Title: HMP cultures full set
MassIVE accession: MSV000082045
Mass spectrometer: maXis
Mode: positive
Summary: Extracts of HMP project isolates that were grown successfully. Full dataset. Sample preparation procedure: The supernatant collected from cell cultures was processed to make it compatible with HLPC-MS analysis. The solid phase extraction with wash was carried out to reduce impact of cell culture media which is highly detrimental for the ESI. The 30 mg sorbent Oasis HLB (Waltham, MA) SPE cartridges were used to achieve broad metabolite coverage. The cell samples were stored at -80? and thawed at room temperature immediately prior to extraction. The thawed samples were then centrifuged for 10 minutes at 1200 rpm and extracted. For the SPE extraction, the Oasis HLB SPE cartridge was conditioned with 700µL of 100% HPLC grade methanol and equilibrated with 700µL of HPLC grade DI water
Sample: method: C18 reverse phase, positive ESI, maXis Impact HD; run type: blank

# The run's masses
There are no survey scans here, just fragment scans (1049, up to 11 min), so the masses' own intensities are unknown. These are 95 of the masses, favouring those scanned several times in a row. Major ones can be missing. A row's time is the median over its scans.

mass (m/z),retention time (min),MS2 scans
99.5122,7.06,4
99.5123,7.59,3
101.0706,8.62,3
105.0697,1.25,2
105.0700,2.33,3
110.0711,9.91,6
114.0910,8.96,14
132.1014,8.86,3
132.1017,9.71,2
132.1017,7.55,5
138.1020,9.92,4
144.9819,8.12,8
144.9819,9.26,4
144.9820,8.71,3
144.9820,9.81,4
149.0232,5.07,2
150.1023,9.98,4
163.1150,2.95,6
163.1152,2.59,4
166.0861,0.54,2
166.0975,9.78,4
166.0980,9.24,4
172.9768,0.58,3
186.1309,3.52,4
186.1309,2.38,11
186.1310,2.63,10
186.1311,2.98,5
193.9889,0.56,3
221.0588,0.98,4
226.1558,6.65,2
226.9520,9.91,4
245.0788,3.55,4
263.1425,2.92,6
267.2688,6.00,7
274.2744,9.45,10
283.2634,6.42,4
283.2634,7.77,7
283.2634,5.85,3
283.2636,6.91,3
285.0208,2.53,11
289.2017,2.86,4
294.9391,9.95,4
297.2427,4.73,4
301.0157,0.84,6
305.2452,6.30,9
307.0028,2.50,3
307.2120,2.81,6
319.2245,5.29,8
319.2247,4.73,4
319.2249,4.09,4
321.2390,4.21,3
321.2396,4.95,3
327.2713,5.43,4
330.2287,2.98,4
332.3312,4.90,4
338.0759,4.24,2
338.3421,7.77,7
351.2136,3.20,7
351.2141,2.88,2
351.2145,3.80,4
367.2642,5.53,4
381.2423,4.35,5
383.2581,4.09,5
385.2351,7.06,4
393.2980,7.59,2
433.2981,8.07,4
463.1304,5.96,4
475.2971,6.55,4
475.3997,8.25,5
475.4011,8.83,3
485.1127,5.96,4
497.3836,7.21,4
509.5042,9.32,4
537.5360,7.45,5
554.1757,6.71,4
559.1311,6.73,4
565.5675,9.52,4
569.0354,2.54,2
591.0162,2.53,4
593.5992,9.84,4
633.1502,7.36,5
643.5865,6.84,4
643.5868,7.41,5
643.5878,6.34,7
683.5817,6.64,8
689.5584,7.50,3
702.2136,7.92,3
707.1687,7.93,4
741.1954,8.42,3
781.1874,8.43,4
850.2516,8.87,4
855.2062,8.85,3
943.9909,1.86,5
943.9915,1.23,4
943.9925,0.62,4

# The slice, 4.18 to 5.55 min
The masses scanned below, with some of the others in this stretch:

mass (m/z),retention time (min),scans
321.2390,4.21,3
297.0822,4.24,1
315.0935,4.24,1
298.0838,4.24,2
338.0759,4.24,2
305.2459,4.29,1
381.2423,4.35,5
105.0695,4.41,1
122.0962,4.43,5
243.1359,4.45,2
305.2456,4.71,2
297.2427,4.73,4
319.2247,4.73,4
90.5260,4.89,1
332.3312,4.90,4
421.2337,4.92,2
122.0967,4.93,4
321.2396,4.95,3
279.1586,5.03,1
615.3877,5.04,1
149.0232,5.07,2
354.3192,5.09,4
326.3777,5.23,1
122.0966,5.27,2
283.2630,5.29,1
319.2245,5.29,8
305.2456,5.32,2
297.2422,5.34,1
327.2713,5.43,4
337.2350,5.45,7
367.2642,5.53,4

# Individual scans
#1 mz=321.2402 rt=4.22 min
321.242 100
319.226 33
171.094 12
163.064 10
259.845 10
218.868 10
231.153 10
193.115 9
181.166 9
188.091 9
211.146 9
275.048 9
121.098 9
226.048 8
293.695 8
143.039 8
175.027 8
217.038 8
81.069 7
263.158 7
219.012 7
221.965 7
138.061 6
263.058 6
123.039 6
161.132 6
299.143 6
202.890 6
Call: Fragments with one fitting formula: 161.132 C12H17+, 81.069 C6H9+. Formula: undetermined. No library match.

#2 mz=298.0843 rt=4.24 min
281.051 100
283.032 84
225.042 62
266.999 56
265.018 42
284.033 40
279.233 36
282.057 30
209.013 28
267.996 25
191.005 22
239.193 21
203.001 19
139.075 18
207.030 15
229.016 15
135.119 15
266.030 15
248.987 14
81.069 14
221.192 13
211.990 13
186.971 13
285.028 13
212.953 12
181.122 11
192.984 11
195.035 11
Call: Reads as siloxane background ion.

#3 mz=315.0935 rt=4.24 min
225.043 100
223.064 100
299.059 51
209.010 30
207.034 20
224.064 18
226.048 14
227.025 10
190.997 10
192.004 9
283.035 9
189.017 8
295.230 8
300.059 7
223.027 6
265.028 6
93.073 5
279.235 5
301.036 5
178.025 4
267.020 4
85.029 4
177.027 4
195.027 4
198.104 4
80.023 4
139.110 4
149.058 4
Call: Reads as siloxane background ion.

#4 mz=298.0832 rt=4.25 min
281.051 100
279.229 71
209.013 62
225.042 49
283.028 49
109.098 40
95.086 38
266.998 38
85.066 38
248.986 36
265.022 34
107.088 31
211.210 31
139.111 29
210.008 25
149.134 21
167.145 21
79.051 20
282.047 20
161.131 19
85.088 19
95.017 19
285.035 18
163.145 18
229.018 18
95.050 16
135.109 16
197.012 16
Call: Fragments with one fitting formula: 95.086 C7H11+, 95.050 C6H7O+. Formula: undetermined. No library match.

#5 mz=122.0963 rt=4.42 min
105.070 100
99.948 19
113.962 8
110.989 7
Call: The ion is C8H12N+. Likely class: Benzene and substituted derivatives.
Fragment ions: 105.070: C8H9+

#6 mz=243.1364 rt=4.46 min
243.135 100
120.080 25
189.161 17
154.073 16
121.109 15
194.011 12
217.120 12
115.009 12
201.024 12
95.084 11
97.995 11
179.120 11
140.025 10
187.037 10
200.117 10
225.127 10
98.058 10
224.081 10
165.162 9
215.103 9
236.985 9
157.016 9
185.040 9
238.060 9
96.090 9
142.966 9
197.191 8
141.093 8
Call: Neutral losses: CH2O2 + H2O to 179.120. Fragments with one fitting formula: 120.080 C8H10N+. Formula: undetermined. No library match.

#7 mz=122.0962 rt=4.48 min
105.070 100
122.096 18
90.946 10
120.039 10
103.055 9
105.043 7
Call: The ion is C8H12N+.
Fragment ions: 122.096: precursor; 105.070: C8H9+

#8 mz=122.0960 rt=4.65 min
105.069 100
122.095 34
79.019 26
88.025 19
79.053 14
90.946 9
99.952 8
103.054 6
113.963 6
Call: The ion is C8H12N+. Likely class: Benzene and substituted derivatives.
Fragment ions: 122.095: precursor; 105.069: C8H9+; 79.053: C6H7+

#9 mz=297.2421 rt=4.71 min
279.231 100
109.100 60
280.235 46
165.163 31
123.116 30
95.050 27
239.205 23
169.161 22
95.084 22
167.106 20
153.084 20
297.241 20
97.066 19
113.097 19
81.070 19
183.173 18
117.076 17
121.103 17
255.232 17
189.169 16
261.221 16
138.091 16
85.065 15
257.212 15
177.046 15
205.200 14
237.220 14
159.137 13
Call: The ion is C18H33O3+.
Fragment ions: 297.241: precursor; 279.231: C18H31O2+; 261.221: C18H29O+; 257.212: C15H29O3+; 255.232: C16H31O2+; 237.220: C16H29O+; 183.173: C12H23O+; 167.106: C10H15O2+; 165.163: C12H21+; 159.137: C9H19O2+; 123.116: C9H15+; 113.097: C7H13O+; 109.100: C8H13+; 97.066: C6H9O+; 85.065: C5H9O+; 81.070: C6H9+

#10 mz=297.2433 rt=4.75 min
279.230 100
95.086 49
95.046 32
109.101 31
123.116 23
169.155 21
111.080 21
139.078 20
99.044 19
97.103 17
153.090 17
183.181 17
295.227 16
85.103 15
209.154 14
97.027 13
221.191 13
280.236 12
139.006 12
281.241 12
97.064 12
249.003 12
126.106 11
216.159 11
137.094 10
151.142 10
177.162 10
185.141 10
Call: The ion is C18H33O3+.
Fragment ions: 279.230: C18H31O2+; 221.191: C15H25O+; 209.154: C13H21O2+; 153.090: C9H13O2+; 137.094: C9H13O+; 123.116: C9H15+; 111.080: C7H11O+; 109.101: C8H13+; 99.044: C5H7O2+; 97.064: C6H9O+; 97.027: C5H5O2+; 95.086: C7H11+

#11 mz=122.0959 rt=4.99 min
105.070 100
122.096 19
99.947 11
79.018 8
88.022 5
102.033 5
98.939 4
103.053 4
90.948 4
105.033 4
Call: The ion is C8H12N+. Likely class: Benzene and substituted derivatives.
Fragment ions: 122.096: precursor; 105.070: C8H9+

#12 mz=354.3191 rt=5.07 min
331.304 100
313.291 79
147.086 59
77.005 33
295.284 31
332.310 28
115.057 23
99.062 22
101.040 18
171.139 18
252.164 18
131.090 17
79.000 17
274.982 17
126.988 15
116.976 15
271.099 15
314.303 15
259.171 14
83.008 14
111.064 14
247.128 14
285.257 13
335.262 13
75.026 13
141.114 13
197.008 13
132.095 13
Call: Formula: undetermined. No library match.

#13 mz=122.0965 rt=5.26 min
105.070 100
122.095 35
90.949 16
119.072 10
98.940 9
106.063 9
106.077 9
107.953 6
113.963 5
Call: The ion is C8H12N+. Likely class: Benzene and substituted derivatives.
Fragment ions: 122.095: precursor; 105.070: C8H9+

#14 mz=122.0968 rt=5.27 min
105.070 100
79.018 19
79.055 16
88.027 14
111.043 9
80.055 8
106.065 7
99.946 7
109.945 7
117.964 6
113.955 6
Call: The ion is C8H12N+. Likely class: Benzene and substituted derivatives.
Fragment ions: 106.065: C7H8N+; 105.070: C8H9+; 79.055: C6H7+

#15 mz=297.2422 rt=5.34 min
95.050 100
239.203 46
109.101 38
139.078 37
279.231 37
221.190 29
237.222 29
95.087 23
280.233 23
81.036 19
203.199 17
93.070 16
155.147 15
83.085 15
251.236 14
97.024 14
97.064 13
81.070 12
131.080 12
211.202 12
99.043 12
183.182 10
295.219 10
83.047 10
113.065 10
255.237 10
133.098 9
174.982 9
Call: The ion is C18H33O3+.
Fragment ions: 279.231: C18H31O2+; 251.236: C17H31O+; 237.222: C16H29O+; 221.190: C15H25O+; 203.199: C12H27O2+; 109.101: C8H13+; 99.043: C5H7O2+; 97.064: C6H9O+; 95.050: C6H7O+; 93.070: C7H9+; 83.085: C6H11+; 81.070: C6H9+

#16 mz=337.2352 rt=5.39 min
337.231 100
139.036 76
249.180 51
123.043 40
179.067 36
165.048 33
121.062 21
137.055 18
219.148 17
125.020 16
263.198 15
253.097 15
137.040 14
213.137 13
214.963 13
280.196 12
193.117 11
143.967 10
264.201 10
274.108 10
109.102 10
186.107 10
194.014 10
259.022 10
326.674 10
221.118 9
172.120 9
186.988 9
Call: Fragments with one fitting formula: 109.102 C8H13+. Formula: undetermined. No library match.

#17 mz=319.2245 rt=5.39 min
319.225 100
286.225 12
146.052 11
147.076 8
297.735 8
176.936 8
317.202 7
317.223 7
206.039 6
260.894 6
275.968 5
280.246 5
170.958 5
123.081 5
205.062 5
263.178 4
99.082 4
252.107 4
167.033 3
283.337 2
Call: The ion is C18H32NaO3+. Another ion of the same compound would help confirm this.

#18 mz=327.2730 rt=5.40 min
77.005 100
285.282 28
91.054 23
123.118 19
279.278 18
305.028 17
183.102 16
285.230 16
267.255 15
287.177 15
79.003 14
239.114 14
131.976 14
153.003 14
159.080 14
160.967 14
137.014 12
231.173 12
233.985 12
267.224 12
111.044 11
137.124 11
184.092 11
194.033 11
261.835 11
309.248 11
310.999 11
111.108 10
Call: Fragments with one fitting formula: 91.054 C7H7+. Formula: undetermined. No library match.

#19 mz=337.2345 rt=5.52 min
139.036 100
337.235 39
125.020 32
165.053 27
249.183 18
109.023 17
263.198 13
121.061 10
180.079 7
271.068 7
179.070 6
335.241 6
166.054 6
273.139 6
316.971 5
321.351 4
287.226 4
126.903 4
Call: Ion formula probably C18H34NaO4+. Likely class: Fatty Acyls.
Fragment ions: 337.235: precursor; 263.198: C15H28NaO2+; 165.053: C7H10NaO3+; 139.036: C5H8NaO3+; 125.020: C4H6NaO3+

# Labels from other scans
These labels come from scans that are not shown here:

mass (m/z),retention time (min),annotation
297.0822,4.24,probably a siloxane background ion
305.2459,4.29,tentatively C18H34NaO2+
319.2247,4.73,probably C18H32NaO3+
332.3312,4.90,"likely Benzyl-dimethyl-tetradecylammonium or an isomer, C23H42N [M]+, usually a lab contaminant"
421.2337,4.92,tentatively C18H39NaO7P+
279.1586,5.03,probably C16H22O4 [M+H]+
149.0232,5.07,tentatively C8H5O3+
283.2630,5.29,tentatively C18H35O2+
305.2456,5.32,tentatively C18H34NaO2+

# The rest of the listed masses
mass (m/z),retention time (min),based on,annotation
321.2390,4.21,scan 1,unknown
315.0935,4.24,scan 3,probably a siloxane background ion
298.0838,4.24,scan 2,probably a siloxane background ion
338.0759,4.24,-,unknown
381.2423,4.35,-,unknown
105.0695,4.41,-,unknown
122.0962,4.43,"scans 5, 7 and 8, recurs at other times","C8H12N+ (perhaps background, or a peak's tail)"
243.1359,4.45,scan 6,unknown
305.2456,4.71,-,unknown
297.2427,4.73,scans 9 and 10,C18H33O3+
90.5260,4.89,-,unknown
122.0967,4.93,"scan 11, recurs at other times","C8H12N+ (perhaps background, or a peak's tail)"
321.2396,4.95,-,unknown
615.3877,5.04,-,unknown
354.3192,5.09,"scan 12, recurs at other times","unknown (perhaps background, or a peak's tail)"
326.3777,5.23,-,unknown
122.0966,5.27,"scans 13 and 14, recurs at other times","C8H12N+ (perhaps background, or a peak's tail)"
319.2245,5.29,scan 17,probably C18H32NaO3+
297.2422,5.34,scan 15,C18H33O3+
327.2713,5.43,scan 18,unknown
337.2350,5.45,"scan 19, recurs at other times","tentatively C18H34NaO4+ (perhaps background, or a peak's tail)"
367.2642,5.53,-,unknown